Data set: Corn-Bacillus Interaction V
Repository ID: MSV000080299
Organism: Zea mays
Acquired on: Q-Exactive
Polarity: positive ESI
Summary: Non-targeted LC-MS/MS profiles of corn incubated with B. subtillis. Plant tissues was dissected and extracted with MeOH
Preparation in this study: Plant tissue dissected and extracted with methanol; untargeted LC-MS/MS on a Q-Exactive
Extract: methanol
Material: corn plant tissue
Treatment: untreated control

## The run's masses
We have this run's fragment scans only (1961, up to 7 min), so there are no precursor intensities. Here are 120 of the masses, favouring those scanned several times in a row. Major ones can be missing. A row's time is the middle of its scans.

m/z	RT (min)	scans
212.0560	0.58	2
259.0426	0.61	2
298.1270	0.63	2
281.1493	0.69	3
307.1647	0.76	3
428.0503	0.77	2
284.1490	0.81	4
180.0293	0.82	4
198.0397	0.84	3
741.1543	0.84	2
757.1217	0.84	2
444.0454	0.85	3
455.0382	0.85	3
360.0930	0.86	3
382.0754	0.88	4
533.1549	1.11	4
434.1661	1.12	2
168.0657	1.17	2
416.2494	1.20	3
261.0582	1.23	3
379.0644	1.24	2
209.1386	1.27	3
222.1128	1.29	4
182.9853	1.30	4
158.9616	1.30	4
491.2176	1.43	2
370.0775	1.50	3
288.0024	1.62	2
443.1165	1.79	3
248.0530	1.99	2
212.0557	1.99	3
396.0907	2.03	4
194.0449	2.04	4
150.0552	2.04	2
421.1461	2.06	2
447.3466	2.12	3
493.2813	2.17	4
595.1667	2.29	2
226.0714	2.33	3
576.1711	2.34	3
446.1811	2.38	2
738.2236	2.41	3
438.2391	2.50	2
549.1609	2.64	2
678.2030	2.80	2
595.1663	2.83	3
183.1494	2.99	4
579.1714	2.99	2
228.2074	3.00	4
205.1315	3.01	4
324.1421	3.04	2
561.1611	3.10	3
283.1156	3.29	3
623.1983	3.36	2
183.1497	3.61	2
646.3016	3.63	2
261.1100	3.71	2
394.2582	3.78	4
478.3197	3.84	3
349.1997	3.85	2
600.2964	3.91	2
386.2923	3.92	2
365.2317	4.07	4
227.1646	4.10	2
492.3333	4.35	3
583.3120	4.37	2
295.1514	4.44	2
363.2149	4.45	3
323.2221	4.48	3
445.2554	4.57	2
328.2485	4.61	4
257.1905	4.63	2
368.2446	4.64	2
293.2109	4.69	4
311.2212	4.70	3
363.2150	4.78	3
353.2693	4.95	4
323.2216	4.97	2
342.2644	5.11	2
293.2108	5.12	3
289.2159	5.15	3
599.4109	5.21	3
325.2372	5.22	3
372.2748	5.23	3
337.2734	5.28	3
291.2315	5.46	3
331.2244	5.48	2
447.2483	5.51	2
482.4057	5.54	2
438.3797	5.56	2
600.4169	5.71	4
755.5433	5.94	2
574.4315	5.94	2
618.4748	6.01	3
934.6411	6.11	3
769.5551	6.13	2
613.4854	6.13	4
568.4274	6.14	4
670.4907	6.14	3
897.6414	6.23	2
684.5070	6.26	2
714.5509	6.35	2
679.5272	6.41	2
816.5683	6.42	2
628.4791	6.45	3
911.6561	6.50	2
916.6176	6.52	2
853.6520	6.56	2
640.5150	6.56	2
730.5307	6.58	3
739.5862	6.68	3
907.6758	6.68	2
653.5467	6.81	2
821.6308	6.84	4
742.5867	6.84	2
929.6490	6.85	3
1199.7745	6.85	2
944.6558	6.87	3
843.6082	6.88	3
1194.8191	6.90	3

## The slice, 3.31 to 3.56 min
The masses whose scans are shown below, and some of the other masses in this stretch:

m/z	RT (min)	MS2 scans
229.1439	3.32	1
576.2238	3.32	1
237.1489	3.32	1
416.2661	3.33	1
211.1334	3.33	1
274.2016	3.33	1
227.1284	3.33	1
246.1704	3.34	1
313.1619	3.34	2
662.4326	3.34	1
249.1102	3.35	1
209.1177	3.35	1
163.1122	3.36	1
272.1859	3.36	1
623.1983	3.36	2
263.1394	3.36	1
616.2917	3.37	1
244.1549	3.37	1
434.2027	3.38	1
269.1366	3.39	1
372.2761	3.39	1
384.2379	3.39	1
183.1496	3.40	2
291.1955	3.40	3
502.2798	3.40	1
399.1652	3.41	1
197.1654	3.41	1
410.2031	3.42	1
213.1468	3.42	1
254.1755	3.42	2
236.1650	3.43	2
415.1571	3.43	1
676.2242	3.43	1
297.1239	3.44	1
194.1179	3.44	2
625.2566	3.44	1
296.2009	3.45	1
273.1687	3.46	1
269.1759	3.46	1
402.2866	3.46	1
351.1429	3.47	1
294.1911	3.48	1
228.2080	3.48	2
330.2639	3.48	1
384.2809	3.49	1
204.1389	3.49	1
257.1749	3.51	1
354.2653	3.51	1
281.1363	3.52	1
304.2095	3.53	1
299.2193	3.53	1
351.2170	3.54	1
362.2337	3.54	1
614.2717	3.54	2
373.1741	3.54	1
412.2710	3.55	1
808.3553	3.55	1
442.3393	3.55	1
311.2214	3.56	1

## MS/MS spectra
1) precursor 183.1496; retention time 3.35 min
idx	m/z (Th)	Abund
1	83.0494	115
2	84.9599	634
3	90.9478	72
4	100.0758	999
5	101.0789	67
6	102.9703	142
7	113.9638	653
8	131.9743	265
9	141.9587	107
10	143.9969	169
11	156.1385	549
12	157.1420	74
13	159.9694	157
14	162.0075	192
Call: Ion formula probably C10H19N2O+. The call may need more than this one scan. Some main peaks are unassigned, so the spectrum may be mixed.

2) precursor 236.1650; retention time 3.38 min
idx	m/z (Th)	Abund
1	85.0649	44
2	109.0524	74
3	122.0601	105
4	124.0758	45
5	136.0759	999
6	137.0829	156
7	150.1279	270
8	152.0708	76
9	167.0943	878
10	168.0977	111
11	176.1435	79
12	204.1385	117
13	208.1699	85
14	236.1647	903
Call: Ion formula C14H22NO2+; adduct and structure open.
Peaks:
85.0649 C5H9O+
122.0601 C7H8NO+
124.0758 C7H10NO+
136.0759 C8H10NO+
137.0829 C8H11NO+•
150.1279 C10H16N+ (loss of C4H6O2)
152.0708 C8H10NO2+ (loss of C6H12)
167.0943 C9H13NO2+•
176.1435 C12H18N+ (loss of C2H4O2)
204.1385 C13H18NO+ (loss of CH4O)
208.1699 C13H22NO+ (loss of CO)
236.1647 C14H22NO2+ (precursor)

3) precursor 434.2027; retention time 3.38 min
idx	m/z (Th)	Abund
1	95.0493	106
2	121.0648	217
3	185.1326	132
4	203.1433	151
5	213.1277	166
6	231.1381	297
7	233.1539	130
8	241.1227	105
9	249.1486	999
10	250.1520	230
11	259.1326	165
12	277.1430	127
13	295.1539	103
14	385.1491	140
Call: C19H32NO10+; most likely C19H28O10 as [M+NH4]+. No structure assigned.
Peaks:
95.0493 C6H7O+
121.0648 C8H9O+
185.1326 C14H17+
203.1433 C14H19O+
213.1277 C15H17O+
231.1381 C15H19O2+
233.1539 C15H21O2+
241.1227 C16H17O2+
249.1486 C15H21O3+
259.1326 C16H19O3+
277.1430 C16H21O4+
295.1539 C16H23O5+
385.1491 C18H25O9+

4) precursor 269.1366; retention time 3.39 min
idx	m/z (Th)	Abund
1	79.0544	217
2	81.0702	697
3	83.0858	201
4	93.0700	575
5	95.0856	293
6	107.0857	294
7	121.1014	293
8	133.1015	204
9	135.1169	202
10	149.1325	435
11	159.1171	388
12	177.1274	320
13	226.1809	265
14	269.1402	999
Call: Low-mass fragments fit 159.1171 C12H15+, 149.1325 C11H17+, 135.1169 C10H15+, 133.1015 C10H13+, 121.1014 C9H13+, 107.0857 C8H11+, 95.0856 C7H11+, 93.0700 C7H9+, 83.0858 C6H11+, 81.0702 C6H9+, 79.0544 C6H7+. No formula scored well. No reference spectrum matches.

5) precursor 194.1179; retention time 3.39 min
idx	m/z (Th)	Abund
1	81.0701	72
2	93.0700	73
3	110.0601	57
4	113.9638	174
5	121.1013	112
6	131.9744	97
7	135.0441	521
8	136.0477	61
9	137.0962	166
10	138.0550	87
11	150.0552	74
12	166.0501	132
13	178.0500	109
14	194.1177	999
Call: Ion formula probably C11H16NO2+.
Peaks:
81.0701 C6H9+
93.0700 C7H9+
110.0601 C6H8NO+ (loss of C5H8O)
121.1013 C9H13+ (loss of C2H3NO2)
135.0441 C8H7O2+ (loss of C3H9N)
137.0962 C9H13O+ (loss of C2H3NO)
138.0550 C7H8NO2+ (loss of C4H8)
150.0552 C8H8NO2+ (loss of C3H8)
194.1177 C11H16NO2+ (precursor)

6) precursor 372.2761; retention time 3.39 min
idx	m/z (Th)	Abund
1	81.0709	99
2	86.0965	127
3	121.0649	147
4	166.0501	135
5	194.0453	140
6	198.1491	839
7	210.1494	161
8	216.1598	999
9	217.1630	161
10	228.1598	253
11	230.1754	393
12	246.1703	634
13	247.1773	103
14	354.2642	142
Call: Mass differences fit H2O to 354.2642. Candidate ion formulas, none certain: C20H38NO5+, score 0.75. If right, neutral C20H37NO5, [M+H]+. If C20H38NO5+: fragment formulas: 354.2642 C20H36NO4+, 246.1703 C12H24NO4+, 230.1754 C12H24NO3+, 228.1598 C12H22NO3+, 216.1598 C11H22NO3+, 210.1494 C12H20NO2+, 198.1491 C11H20NO2+, 166.0501 C8H8NO3+, 121.0649 C8H9O+, 86.0965 C5H12N+, 81.0709 C6H9+. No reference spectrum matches.

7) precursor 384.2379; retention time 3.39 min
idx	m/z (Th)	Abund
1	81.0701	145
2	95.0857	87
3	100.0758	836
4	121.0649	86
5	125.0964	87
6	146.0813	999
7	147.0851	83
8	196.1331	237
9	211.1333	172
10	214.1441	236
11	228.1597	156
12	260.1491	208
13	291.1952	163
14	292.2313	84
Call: Ion formula probably C20H34NO6+.
Peaks:
81.0701 C6H9+
95.0857 C7H11+
100.0758 C5H10NO+
121.0649 C8H9O+
125.0964 C8H13O+
146.0813 C6H12NO3+
196.1331 C11H18NO2+
211.1333 C12H19O3+
214.1441 C11H20NO3+
228.1597 C12H22NO3+
260.1491 C12H22NO5+
291.1952 C18H27O3+ (loss of C2H7NO3)

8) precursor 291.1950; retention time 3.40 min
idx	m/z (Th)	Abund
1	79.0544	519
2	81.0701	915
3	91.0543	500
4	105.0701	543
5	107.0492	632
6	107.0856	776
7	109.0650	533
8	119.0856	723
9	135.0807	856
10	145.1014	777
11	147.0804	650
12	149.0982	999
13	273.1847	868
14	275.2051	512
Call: Mass differences fit H2O to 273.1847. Low-mass fragments fit 145.1014 C11H13+, 119.0856 C9H11+, 107.0856 C8H11+, 105.0701 C8H9+, 91.0543 C7H7+, 81.0701 C6H9+, 79.0544 C6H7+. No formula scored well. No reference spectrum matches.

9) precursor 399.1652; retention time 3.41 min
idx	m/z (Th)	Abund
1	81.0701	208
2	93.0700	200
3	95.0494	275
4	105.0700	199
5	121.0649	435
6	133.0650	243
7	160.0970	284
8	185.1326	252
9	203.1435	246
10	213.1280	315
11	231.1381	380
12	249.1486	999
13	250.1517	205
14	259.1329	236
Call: Elutes with scan 3, and the two masses fit one molecule, C19H28O10, as [M+NH4]+ there and [M+H-H2O]+ here. The ion is then C19H27O9+.
Peaks:
81.0701 C6H9+
93.0700 C7H9+
95.0494 C6H7O+
105.0700 C8H9+
121.0649 C8H9O+
133.0650 C9H9O+
185.1326 C14H17+
203.1435 C14H19O+
213.1280 C15H17O+
231.1381 C15H19O2+
249.1486 C15H21O3+
259.1329 C16H19O3+

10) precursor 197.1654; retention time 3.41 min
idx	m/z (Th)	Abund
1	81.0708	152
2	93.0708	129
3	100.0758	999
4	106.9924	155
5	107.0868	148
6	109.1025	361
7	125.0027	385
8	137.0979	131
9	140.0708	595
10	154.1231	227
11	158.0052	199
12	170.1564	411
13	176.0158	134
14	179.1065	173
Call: Low-mass fragments fit 154.1231 C9H16NO+, 93.0708 C7H9+, 81.0708 C6H9+. No formula scored well. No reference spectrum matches.

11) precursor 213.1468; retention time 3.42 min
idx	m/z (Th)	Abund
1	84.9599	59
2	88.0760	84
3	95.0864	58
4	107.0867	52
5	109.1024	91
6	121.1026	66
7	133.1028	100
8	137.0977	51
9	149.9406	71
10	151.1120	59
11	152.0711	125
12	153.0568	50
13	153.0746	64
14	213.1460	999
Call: No formula scored well. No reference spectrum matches.

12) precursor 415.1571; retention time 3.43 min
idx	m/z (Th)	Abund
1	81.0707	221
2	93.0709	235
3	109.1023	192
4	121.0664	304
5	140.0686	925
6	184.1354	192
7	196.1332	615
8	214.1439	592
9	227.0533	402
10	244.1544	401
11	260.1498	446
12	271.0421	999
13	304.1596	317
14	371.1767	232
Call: Low-mass fragments fit 93.0709 C7H9+, 81.0707 C6H9+. No formula scored well. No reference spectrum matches.

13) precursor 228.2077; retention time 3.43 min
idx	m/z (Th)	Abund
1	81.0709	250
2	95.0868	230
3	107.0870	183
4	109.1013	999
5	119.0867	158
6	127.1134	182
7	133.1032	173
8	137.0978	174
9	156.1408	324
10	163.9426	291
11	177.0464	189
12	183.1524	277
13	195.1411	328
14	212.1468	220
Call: Ion formula probably C12H26N3O+. The call may need more than this one scan.

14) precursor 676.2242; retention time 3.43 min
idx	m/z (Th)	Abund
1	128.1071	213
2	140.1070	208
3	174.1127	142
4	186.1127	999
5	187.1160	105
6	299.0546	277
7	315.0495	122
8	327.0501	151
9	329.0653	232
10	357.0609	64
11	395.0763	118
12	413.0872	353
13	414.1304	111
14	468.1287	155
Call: Ion formula probably C32H38NO15+.
Peaks:
128.1071 C7H14NO+
140.1070 C8H14NO+
174.1127 C8H16NO3+
186.1127 C9H16NO3+
299.0546 C16H11O6+
315.0495 C16H11O7+
327.0501 C17H11O7+
329.0653 C17H13O7+
357.0609 C18H13O8+
395.0763 C21H15O8+
413.0872 C21H17O9+
414.1304 C22H22O8+•
468.1287 C24H22NO9+

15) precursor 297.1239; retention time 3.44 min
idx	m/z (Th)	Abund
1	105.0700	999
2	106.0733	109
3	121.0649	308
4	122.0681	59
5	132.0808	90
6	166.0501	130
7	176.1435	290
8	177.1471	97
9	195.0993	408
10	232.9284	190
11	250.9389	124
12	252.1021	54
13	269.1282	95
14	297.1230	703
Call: Ion formula probably C17H17N2O3+.
Peaks:
105.0700 C8H9+
121.0649 C8H9O+
132.0808 C9H10N+
166.0501 C8H8NO3+
252.1021 C16H14NO2+ (loss of CH3NO)
269.1282 C16H17N2O2+ (loss of CO)
297.1230 C17H17N2O3+ (precursor)
Possible structures (probability):
CCc1cc(=O)oc2nc(CCc3ccccc3)[nH]c(=O)c12 as [M+H]+, p=5%
COc1cc2c(cc1O)N=CC1CC3C=CC=CC3N1C2=O as [M+H]+, p=4%
O=C(O)C1=CC(=CC=NCCc2ccccc2)CC(C(=O)O)N1 as [M+H-H2O]+, p=4%
none of these, p=87%

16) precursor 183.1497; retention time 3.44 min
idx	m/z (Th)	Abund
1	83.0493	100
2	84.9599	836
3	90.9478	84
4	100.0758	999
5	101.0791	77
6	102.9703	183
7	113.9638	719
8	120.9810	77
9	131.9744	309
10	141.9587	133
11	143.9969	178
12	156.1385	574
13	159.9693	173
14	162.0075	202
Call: Ion formula probably C10H19N2O+. The call may need more than this one scan. Some main peaks are unassigned, so the spectrum may be mixed.

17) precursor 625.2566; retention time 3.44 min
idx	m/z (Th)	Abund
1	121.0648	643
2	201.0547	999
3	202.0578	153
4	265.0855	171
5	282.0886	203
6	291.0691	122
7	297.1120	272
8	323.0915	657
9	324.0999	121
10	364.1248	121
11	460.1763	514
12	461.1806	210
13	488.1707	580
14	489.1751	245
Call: [M+H]+ of C36H36N2O8; a weak lead is Cannabisin D, COc1cc(C2c3cc(O)c(OC)cc3C=C(C(=O)NCCc3ccc(O)cc3)C2C(=O)NCCc2ccc(O)cc2)ccc1O or something close to it.
Peaks:
121.0648 C8H9O+
201.0547 C12H9O3+
265.0855 C17H13O3+
282.0886 C17H14O4+•
297.1120 C18H17O4+
323.0915 C19H15O5+
324.0999 C19H16O5+•
364.1248 C17H20N2O7+•
460.1763 C27H26NO6+
488.1707 C28H26NO7+
Possible structures for C36H36N2O8 [M+H]+ (probability):
Cannabisin D, COc1cc(C2c3cc(O)c(OC)cc3C=C(C(=O)NCCc3ccc(O)cc3)C2C(=O)NCCc2ccc(O)cc2)ccc1O, p=32%
COc1cc(C2c3cc(O)c(OC)cc3C(=CC(=O)NCCc3ccc(O)cc3)C2C(=O)NCCc2ccc(O)cc2)ccc1O, p=8%
Grossamide or its isomer, COc1cc(C2Oc3c(OC)cc(C=CC(=O)NCCc4ccc(O)cc4)cc3C2C(=O)NCCc2ccc(O)cc2)ccc1O, p=6%
Heliotropamide, COc1cc(C=C2C(=O)N(CCc3ccc(O)cc3)C(c3ccc(O)c(OC)c3)C2C(=O)NCCc2ccc(O)cc2)ccc1O, p=3%
COc1cc(C=C(C(=O)NCCc2ccc(O)cc2)C(=Cc2ccc(O)c(OC)c2)C(=O)NCCc2ccc(O)cc2)ccc1O, p=3%
none of these, p=48%

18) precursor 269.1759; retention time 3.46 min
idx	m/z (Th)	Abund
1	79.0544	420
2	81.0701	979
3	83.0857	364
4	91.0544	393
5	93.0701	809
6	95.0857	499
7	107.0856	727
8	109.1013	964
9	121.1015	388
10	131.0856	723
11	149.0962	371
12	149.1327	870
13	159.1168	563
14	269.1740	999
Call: Ion formula C15H25O4+; adduct and structure open.
Peaks:
79.0544 C6H7+
81.0701 C6H9+
83.0857 C6H11+
91.0544 C7H7+
93.0701 C7H9+
95.0857 C7H11+
107.0856 C8H11+
109.1013 C8H13+
121.1015 C9H13+
131.0856 C10H11+
149.0962 C10H13O+
149.1327 C11H17+
159.1168 C12H15+
269.1740 C15H25O4+ (precursor)

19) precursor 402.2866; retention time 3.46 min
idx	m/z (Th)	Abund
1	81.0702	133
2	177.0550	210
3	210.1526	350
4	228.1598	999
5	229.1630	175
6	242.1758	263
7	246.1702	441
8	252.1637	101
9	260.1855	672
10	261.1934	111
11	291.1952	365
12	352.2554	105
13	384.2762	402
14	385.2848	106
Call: Mass differences fit H2O to 384.2762. Candidate ion formulas, none certain: C21H40NO6+, score 0.82. If right, neutral C21H39NO6, [M+H]+. If C21H40NO6+: assigned ions: 384.2762 C21H38NO5+, 291.1952 C18H27O3+, 260.1855 C13H26NO4+, 246.1702 C12H24NO4+, 242.1758 C13H24NO3+, 228.1598 C12H22NO3+, 177.0550 C10H9O3+, 81.0702 C6H9+. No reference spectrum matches.

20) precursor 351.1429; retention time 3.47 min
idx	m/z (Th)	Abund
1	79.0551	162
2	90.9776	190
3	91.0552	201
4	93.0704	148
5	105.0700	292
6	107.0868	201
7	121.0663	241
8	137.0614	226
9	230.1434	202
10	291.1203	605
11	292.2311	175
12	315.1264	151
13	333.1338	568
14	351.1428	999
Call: Ion formula probably C18H23O7+.

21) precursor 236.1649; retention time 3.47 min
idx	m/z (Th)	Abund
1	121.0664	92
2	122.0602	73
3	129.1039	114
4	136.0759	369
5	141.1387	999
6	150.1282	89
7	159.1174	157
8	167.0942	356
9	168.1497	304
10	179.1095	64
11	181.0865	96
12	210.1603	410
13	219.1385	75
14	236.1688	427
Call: Ion formula probably C14H22NO2+.

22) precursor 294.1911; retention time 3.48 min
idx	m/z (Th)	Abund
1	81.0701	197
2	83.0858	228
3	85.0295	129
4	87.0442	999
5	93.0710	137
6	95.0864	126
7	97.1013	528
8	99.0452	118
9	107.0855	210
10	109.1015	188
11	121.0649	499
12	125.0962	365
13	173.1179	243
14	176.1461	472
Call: Ion formula probably C13H28NO6+.
Peaks:
81.0701 C6H9+
83.0858 C6H11+
85.0295 C4H5O2+
87.0442 C4H7O2+
93.0710 C7H9+
95.0864 C7H11+
97.1013 C7H13+
99.0452 C5H7O2+
107.0855 C8H11+
109.1015 C8H13+
121.0649 C8H9O+
125.0962 C8H13O+
173.1179 C9H17O3+

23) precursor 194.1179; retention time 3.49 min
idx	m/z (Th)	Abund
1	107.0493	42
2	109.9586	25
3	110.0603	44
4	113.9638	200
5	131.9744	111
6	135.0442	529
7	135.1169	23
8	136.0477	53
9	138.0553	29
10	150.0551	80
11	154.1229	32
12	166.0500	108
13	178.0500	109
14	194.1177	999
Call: C11H16NO2+; most likely C11H15NO2 as [M+H]+. No structure assigned.
Peaks:
107.0493 C7H7O+ (loss of C4H9NO)
110.0603 C6H8NO+ (loss of C5H8O)
135.0442 C8H7O2+ (loss of C3H9N)
135.1169 C10H15+ (loss of CHNO2)
138.0553 C7H8NO2+ (loss of C4H8)
150.0551 C8H8NO2+ (loss of C3H8)
194.1177 C11H16NO2+ (precursor)

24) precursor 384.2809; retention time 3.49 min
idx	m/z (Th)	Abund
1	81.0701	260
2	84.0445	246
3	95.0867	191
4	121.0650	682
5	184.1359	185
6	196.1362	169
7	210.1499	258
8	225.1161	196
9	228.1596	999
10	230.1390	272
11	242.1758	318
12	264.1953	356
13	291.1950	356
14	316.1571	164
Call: Low-mass fragments fit 84.0445 C4H6NO+, 81.0701 C6H9+. No formula scored well. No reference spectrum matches.

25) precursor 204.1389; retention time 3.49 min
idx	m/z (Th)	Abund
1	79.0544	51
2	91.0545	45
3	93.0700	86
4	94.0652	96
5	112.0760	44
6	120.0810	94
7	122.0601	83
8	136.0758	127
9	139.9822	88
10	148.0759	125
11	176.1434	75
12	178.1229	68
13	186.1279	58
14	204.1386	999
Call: Ion formula probably C13H18NO+. The call may need more than this one scan.
Peaks:
79.0544 C6H7+
91.0545 C7H7+
93.0700 C7H9+
94.0652 C6H8N+
112.0760 C6H10NO+ (loss of C7H8)
120.0810 C8H10N+ (loss of C5H8O)
122.0601 C7H8NO+ (loss of C6H10)
136.0758 C8H10NO+ (loss of C5H8)
148.0759 C9H10NO+ (loss of C4H8)
176.1434 C12H18N+ (loss of CO)
178.1229 C11H16NO+ (loss of C2H2)
186.1279 C13H16N+ (loss of H2O)
204.1386 C13H18NO+ (precursor)

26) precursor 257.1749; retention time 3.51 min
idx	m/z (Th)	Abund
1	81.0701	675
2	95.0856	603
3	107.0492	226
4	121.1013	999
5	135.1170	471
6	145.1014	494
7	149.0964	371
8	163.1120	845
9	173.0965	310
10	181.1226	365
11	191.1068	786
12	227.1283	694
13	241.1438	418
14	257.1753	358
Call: Ion formula C14H25O4+; adduct and structure open.
Peaks:
81.0701 C6H9+
95.0856 C7H11+
107.0492 C7H7O+
121.1013 C9H13+
135.1170 C10H15+
145.1014 C11H13+
163.1120 C11H15O+
173.0965 C12H13O+
181.1226 C11H17O2+ (loss of C3H8O2)
191.1068 C12H15O2+
227.1283 C12H19O4+ (loss of C2H6)
241.1438 C13H21O4+ (loss of CH4)
257.1753 C14H25O4+ (precursor)

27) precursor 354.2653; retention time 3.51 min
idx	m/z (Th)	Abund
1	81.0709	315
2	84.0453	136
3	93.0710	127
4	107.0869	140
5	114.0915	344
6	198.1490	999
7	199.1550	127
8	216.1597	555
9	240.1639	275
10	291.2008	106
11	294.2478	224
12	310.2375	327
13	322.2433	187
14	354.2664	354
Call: C20H36NO4+; most likely C20H35NO4 as [M+H]+. No structure assigned. A better scan would help confirm this.
Peaks:
81.0709 C6H9+
84.0453 C4H6NO+
114.0915 C6H12NO+
198.1490 C11H20NO2+
216.1597 C11H22NO3+
310.2375 C18H32NO3+ (loss of C2H4O)
354.2664 C20H36NO4+ (precursor)

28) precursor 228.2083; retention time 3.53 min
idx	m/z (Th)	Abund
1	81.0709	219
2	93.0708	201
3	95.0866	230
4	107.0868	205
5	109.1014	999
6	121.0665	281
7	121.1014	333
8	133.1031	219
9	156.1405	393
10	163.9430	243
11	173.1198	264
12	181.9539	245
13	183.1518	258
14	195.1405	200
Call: Ion formula probably C12H26N3O+. The call may need more than this one scan.

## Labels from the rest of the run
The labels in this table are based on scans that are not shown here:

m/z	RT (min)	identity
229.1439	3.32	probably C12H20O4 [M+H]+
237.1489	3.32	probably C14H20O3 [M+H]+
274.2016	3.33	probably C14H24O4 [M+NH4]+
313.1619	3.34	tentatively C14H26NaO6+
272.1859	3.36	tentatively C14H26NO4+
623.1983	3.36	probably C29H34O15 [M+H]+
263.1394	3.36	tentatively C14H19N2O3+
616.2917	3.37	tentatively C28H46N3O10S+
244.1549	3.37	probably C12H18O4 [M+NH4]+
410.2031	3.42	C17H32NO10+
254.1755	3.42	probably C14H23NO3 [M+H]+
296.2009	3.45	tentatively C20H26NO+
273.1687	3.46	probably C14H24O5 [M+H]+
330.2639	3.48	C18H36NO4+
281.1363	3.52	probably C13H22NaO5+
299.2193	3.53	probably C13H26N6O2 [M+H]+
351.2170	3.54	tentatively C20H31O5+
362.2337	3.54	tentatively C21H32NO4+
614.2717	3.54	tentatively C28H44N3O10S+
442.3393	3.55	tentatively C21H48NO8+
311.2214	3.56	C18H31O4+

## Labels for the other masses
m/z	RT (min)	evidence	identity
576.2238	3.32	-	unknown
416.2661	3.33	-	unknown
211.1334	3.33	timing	probably [M+H-H2O]+ of the molecule that gives 229.1439 (C12H20O4)
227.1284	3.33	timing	probably [M+H]+ of the molecule that gives 244.1549 (C12H18O4)
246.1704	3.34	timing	probably [M+NH4]+ of the molecule that gives 229.1439 (C12H20O4)
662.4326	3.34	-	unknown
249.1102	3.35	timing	probably [M+Na]+ of the molecule that gives 244.1549 (C12H18O4)
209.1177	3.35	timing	probably [M+H-H2O]+ of the molecule that gives 244.1549 (C12H18O4)
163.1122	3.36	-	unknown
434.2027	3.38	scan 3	probably C19H28O10 [M+NH4]+
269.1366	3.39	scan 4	unknown
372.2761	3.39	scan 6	unknown
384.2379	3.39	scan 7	tentatively C20H34NO6+
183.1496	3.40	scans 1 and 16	tentatively C10H19N2O+ (the spectrum may be mixed)
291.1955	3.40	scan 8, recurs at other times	unknown (perhaps background, or a peak's tail)
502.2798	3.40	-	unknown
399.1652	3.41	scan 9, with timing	probably [M+H-H2O]+ of the molecule that gives 434.2027 (C19H28O10)
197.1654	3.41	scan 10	unknown
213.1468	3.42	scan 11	unknown
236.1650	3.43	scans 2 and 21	C14H22NO2+
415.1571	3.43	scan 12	unknown
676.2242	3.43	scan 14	tentatively C32H38NO15+
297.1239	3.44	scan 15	tentatively C17H17N2O3+
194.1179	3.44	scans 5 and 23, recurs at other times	probably C11H15NO2 [M+H]+ (perhaps background, or a peak's tail)
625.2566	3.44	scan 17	tentatively Cannabisin D or an isomer, C36H36N2O8 [M+H]+
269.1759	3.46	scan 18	C15H25O4+
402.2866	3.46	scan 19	unknown
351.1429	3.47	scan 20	tentatively C18H23O7+
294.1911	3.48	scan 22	tentatively C13H28NO6+
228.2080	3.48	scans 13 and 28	tentatively C12H26N3O+
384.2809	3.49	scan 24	unknown
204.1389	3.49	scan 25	tentatively C13H18NO+
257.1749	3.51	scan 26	C14H25O4+
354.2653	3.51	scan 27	probably C20H35NO4 [M+H]+
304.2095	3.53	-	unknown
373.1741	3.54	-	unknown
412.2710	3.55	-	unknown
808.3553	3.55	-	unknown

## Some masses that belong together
- At 3.32 min, 3 masses probably come from one molecule, C12H20O4: 229.1439 [M+H]+, 246.1704 [M+NH4]+ and 211.1334 [M+H-H2O]+.
- At 3.37 min, 4 masses probably come from one molecule, C12H18O4: 244.1549 [M+NH4]+, 227.1284 [M+H]+, 249.1102 [M+Na]+ and 209.1177 [M+H-H2O]+.
- At 3.38 min, 2 masses probably come from one molecule, C19H28O10: 434.2027 [M+NH4]+ and 399.1652 [M+H-H2O]+.